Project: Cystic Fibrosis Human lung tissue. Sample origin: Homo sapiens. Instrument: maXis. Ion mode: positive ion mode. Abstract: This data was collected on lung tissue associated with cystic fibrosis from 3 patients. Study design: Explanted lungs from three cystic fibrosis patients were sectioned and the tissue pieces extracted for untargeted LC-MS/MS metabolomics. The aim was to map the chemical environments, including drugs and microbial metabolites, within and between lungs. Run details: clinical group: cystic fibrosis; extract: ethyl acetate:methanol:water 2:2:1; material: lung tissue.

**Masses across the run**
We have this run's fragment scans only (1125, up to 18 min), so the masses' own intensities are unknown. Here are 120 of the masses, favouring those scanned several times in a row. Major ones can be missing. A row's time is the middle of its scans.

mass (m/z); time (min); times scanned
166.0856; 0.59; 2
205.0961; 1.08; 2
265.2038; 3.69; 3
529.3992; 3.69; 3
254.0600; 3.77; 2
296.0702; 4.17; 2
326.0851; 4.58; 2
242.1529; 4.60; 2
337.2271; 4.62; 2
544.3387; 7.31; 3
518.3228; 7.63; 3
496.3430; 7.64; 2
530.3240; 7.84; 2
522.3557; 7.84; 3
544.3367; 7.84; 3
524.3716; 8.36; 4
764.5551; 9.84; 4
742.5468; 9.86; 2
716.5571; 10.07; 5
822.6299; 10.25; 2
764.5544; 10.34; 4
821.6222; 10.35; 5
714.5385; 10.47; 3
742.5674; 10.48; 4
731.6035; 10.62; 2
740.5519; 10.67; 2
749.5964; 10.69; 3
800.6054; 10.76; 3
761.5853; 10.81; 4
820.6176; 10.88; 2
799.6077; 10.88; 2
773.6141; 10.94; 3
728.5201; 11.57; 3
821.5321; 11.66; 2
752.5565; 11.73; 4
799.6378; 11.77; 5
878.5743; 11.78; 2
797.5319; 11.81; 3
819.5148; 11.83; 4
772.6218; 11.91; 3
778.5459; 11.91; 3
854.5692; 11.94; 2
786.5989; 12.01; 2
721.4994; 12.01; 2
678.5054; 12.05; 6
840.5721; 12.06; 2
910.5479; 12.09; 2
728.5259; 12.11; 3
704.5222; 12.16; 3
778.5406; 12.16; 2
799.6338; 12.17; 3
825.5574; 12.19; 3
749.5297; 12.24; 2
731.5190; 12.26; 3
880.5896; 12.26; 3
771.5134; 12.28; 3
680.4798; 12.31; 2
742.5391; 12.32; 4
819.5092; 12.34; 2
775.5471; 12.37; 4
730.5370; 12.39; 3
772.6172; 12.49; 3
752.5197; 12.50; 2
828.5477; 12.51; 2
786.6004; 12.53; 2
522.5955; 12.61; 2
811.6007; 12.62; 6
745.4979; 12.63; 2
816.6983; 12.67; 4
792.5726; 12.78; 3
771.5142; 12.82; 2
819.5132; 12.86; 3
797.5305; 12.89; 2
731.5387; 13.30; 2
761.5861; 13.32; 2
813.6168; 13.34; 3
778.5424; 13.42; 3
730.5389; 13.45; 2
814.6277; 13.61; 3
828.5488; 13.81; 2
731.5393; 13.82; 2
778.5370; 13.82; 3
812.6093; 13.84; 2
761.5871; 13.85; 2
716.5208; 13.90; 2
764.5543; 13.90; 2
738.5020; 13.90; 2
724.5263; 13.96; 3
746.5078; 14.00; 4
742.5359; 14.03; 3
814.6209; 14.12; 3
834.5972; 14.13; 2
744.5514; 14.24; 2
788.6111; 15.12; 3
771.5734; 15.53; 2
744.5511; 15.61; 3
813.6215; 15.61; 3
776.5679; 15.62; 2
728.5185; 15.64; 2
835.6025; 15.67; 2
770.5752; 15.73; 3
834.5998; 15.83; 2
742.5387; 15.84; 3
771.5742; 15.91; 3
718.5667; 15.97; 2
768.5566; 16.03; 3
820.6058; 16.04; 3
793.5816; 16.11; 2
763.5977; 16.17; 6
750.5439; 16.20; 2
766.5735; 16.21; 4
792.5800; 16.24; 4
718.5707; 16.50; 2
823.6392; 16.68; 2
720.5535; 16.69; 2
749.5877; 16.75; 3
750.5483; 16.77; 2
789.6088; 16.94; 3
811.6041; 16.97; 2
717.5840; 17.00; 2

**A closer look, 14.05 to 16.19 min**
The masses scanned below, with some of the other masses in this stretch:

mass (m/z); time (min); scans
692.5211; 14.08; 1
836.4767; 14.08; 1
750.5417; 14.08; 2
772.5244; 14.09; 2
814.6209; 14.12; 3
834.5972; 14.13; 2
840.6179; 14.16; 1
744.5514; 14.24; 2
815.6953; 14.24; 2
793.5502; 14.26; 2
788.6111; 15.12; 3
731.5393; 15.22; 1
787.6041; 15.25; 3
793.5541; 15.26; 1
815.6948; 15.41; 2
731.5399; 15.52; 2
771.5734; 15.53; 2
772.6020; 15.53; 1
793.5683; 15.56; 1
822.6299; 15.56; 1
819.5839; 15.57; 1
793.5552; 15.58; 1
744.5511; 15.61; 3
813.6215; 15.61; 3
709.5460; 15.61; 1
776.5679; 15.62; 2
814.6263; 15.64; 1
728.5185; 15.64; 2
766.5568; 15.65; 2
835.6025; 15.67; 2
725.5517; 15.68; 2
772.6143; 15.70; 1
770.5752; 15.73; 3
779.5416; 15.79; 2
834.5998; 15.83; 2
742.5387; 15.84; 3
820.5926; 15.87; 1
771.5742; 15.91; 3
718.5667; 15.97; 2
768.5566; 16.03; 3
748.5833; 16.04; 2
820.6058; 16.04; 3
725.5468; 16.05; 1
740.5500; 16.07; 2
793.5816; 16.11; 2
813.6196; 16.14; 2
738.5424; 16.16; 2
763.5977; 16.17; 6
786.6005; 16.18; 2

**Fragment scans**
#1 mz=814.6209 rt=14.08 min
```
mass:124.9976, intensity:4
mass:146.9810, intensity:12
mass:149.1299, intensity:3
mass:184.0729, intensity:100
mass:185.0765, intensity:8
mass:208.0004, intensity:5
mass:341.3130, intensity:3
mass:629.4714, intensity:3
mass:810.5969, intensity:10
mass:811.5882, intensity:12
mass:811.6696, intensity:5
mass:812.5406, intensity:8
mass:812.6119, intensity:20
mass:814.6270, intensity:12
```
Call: A weak lead: PC 38:3, C46H86NO8P, [M+H]+. What was isolated is the M+2 isotope of that ion.

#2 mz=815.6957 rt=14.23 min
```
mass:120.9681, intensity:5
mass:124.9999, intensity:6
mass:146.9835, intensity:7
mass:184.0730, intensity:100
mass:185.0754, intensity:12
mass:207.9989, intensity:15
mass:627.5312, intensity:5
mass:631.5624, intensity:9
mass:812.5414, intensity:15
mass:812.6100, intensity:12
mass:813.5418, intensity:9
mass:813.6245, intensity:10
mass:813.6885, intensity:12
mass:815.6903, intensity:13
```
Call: Likely formula C47H95N2O6P ([M+H]+, ion C47H96N2O6P+).
Peaks:
  207.9989 C5H7NO6P+
  120.9681 C2H2O4P+

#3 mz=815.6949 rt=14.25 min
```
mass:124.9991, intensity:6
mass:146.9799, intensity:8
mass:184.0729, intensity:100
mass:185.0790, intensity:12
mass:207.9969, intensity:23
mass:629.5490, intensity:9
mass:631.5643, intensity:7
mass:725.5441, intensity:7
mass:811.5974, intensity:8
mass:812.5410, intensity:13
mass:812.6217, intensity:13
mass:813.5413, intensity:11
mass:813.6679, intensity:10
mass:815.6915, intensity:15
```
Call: Probably SM 42:1;O2, C47H95N2O6P, as [M+H]+.

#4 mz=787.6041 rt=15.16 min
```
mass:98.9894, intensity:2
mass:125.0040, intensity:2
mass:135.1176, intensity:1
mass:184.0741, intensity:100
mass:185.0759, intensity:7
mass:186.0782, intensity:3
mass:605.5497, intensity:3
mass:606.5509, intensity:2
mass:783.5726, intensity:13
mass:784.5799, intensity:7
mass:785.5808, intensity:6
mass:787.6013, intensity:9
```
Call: The ion is C44H85NO8P+. What was isolated is the M+1 isotope of that ion.

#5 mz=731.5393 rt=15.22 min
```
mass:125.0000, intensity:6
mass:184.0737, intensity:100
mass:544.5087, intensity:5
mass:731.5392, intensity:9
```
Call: Tentative composition C39H76N2O8P+.
Peaks:
  731.5392 C39H76N2O8P+ (precursor)
  544.5087 C36H66NO2+

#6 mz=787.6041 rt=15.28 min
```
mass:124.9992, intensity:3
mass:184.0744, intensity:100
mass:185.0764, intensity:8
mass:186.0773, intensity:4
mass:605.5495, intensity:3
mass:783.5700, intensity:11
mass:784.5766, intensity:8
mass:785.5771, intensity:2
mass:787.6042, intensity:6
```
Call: The ion is C44H85NO8P+. Likely class: Glycerophospholipids. What was isolated is the M+1 isotope of that ion.

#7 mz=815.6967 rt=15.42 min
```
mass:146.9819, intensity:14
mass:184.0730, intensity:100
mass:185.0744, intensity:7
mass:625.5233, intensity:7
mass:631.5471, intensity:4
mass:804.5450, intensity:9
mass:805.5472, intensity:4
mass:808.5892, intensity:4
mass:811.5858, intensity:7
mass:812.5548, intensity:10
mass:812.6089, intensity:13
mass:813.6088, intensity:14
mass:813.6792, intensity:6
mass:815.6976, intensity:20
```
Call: Tentative composition C47H96N2O6P+. A better scan would help confirm this.
Peaks:
  815.6976 C47H96N2O6P+ (precursor)
  625.5233 C33H74N2O6P+

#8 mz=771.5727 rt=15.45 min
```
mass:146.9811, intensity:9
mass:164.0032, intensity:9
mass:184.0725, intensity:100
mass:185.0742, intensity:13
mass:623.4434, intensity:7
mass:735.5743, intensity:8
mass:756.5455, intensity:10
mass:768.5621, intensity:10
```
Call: Tentative composition C43H81NO8P+.

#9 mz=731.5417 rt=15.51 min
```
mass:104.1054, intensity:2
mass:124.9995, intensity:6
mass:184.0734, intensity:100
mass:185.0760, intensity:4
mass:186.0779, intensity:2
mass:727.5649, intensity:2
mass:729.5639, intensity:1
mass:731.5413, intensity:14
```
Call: The ion is C40H77NO8P+. What was isolated is the M+1 isotope of that ion.

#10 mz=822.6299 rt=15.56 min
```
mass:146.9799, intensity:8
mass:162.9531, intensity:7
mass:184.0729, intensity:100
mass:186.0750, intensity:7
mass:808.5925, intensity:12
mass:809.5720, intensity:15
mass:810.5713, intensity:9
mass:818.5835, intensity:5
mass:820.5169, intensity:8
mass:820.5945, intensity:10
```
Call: Likely formula C48H88NO7P ([M+H]+, ion C48H89NO7P+). A better scan would help confirm this.

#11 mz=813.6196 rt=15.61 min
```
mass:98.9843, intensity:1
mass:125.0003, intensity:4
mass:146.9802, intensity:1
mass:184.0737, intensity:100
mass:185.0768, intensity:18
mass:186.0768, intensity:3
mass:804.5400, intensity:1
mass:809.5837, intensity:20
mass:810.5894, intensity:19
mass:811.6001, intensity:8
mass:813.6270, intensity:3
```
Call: Probably PC 38:3, C46H86NO8P, as [M+H]+. What was isolated is the M+1 isotope of that ion.

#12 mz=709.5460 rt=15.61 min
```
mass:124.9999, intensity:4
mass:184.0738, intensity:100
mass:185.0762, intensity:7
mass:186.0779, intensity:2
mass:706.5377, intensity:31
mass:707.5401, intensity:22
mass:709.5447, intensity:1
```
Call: Tentative composition C37H78N2O8P+. Another ion of the same compound would help confirm this.

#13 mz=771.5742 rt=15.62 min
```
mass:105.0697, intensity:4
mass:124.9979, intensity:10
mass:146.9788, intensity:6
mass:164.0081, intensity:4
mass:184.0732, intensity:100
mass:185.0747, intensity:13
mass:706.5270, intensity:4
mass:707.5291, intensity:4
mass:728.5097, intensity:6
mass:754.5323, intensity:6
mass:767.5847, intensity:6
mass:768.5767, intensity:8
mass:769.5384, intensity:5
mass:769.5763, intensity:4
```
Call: Tentative composition C43H81NO8P+.

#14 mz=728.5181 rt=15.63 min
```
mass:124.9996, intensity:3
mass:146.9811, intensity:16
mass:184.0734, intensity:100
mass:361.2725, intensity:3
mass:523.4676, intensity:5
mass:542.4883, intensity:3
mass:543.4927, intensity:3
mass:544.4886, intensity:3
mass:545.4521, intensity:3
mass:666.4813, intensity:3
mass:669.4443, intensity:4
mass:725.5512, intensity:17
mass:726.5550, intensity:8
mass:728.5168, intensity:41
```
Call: Likely formula C40H74NO8P ([M+H]+, ion C40H75NO8P+). A better scan would help confirm this.

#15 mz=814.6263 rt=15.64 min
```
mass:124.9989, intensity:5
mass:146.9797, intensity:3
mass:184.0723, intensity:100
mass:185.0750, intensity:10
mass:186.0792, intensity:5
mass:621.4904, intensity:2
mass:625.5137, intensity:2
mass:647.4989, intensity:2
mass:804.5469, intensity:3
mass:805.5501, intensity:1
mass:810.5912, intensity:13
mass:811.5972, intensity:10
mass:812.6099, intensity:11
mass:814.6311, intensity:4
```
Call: Tentative composition C46H89NO8P+. A better scan would help confirm this.

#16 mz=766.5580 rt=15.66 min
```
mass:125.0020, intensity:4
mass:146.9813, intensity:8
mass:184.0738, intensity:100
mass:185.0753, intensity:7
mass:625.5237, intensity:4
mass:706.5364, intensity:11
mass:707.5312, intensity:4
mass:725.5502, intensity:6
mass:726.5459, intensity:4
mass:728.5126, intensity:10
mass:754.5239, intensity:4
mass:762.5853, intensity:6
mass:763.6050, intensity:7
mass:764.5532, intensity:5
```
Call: Likely formula C40H80NO10P ([M+H]+, ion C40H81NO10P+). A better scan would help confirm this.
Peaks:
  706.5364 C38H77NO8P+

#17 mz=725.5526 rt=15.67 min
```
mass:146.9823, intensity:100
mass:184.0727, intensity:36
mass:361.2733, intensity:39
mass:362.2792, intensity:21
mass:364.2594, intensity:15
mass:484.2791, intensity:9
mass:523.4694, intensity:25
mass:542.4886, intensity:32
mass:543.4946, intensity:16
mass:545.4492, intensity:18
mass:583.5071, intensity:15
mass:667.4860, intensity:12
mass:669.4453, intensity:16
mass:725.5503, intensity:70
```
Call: Formula: undetermined. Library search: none.

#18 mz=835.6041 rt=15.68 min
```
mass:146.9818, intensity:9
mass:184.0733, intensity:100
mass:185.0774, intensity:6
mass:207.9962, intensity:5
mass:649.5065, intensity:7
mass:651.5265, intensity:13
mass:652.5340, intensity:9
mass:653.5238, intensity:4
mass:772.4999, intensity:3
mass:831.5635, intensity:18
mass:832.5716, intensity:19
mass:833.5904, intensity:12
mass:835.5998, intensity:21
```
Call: A weak lead: PC 40:6, C48H84NO8P, [M+H]+. What was isolated is the M+1 isotope of that ion.

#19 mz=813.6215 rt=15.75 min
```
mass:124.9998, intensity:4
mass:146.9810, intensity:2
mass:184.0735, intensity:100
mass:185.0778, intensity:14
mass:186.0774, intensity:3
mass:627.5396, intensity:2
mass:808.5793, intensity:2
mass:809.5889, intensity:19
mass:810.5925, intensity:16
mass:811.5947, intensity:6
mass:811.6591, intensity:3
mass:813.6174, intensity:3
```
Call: Probably PC 38:3, C46H86NO8P, as [M+H]+. What was isolated is the M+1 isotope of that ion.

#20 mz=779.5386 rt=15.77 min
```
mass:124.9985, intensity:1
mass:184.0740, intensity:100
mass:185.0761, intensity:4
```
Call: Probably PC 36:6, C44H76NO8P, as [M+H]+. What was isolated is the M+1 isotope of that ion.

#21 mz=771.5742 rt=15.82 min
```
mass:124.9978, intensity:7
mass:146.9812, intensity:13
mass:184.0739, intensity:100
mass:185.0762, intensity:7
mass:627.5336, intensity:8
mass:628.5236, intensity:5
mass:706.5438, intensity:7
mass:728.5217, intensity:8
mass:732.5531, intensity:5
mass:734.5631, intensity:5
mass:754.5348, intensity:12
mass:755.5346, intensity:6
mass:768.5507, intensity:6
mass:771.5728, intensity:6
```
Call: Tentative composition C43H81NO8P+.

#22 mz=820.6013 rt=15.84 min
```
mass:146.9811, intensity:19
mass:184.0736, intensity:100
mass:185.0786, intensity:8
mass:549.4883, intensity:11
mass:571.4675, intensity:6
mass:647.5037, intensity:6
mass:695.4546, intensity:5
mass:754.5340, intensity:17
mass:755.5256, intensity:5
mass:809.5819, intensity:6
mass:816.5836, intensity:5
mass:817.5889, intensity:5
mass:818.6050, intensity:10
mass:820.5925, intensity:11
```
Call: Tentative composition C44H87NO10P+. Likely class: Glycerophospholipids. A better scan would help confirm this.
Peaks:
  754.5340 C42H77NO8P+
  647.5037 C36H72O7P+
  549.4883 C35H65O4+

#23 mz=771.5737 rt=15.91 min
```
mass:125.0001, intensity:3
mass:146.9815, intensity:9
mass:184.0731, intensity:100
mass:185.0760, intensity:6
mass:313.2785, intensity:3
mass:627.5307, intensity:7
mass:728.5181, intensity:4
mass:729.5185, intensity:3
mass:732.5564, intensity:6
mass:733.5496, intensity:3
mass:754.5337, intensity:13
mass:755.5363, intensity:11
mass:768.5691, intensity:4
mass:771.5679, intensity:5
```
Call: Tentative composition C43H81NO8P+.

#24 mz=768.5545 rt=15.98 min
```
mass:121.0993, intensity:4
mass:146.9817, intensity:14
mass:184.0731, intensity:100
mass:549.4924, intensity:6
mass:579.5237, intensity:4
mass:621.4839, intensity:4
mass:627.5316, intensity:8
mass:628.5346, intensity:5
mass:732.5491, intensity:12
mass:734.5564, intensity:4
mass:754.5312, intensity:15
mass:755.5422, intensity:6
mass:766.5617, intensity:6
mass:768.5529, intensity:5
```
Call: Tentative composition C43H79NO8P+.
Peaks:
  768.5529 C43H79NO8P+ (precursor)
  627.5316 C41H71O4+

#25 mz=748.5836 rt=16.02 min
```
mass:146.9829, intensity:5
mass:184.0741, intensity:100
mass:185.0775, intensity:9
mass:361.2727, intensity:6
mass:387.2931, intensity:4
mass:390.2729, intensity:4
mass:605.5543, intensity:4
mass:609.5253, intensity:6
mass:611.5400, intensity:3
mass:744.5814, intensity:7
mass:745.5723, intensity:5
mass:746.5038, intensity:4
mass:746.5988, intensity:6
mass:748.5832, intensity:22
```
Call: Likely formula C41H82NO8P ([M+H]+, ion C41H83NO8P+).
Peaks:
  748.5832 C41H83NO8P+ (precursor)
  609.5253 C34H74O6P+
  605.5543 C39H73O4+
  361.2727 C23H37O3+

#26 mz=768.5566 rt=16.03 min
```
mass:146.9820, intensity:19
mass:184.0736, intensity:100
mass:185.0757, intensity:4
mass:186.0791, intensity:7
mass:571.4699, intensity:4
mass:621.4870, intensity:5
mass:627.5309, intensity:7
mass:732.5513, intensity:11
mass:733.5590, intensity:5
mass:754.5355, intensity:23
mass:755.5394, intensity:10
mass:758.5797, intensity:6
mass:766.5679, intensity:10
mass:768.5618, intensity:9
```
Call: Tentative composition C43H79NO8P+.
Peaks:
  768.5618 C43H79NO8P+ (precursor)
  754.5355 C42H77NO8P+
  571.4699 C37H63O4+

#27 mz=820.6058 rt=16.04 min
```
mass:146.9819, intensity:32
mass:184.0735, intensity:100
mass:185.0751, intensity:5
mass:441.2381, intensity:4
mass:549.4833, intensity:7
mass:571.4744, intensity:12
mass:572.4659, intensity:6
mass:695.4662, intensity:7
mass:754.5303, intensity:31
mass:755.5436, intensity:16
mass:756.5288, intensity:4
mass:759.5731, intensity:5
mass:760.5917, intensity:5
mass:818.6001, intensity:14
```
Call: A weak lead: PC 36:1;O2, C44H86NO10P, [M+H]+.

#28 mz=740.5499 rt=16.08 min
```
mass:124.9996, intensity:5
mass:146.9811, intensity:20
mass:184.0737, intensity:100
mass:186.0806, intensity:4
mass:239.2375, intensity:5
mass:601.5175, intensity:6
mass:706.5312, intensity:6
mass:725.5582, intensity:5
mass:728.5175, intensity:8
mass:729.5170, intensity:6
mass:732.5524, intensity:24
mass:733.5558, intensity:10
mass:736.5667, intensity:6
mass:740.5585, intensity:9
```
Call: Tentative composition C40H80NNaO7P+. Another ion of the same compound would help confirm this.
Peaks:
  740.5585 C40H80NNaO7P+ (precursor)
  239.2375 C16H31O+

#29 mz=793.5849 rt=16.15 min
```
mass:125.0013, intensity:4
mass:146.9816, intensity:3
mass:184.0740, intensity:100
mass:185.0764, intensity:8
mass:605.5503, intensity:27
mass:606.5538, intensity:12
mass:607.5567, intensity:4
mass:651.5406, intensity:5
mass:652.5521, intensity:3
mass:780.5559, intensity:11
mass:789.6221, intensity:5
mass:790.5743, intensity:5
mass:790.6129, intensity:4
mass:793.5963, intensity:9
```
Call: A weak lead: PC 34:1;O2, C42H82NO10P, [M+H]+. What was isolated is the M+1 isotope of that ion.

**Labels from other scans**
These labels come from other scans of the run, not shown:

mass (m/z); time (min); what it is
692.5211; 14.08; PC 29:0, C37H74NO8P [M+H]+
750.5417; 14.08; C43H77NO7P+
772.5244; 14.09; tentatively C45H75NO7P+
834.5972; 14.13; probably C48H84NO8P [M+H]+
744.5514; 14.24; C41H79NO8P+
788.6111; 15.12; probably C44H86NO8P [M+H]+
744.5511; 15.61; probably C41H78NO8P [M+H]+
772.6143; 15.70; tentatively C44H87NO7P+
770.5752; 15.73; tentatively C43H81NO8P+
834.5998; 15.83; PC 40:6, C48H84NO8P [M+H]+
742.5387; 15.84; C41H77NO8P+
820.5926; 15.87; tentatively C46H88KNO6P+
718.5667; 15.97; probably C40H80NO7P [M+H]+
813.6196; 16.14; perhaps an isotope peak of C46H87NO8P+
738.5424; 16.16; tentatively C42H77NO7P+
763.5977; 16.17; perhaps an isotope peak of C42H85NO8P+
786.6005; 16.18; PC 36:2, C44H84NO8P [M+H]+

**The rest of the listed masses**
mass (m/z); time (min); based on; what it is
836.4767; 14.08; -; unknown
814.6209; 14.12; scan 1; perhaps an isotope peak of C46H87NO8P+
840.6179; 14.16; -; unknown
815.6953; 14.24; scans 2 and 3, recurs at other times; likely SM 42:1;O2, C47H95N2O6P [M+H]+ (perhaps background, or a peak's tail)
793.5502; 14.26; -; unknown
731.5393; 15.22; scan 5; tentatively C39H76N2O8P+
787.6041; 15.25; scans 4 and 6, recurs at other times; perhaps an isotope peak of C44H85NO8P+ (perhaps background, or a peak's tail)
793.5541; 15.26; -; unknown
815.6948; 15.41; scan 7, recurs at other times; tentatively C47H96N2O6P+ (perhaps background, or a peak's tail)
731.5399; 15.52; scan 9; perhaps an isotope peak of C40H77NO8P+
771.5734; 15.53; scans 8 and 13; perhaps an isotope peak of C43H81NO8P+
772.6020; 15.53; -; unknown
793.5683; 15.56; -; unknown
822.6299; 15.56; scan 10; probably C48H88NO7P [M+H]+
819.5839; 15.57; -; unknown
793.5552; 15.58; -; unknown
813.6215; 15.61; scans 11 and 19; perhaps an isotope peak of C46H87NO8P+
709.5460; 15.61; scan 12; tentatively C37H78N2O8P+
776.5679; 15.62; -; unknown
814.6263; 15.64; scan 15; tentatively C46H89NO8P+
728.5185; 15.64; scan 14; probably C40H74NO8P [M+H]+
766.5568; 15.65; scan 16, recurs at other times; probably C40H80NO10P [M+H]+ (perhaps background, or a peak's tail)
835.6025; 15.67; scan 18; perhaps an isotope peak of C48H85NO8P+
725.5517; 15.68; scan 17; unknown
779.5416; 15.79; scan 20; perhaps an isotope peak of C44H77NO8P+
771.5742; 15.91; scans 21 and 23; perhaps an isotope peak of C43H81NO8P+
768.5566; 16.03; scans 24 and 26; tentatively C43H79NO8P+
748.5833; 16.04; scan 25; probably C41H82NO8P [M+H]+
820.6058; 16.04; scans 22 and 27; tentatively PC 36:1;O2, C44H86NO10P [M+H]+
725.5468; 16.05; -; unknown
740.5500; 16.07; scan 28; tentatively C40H80NNaO7P+
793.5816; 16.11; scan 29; perhaps an isotope peak of C42H83NO10P+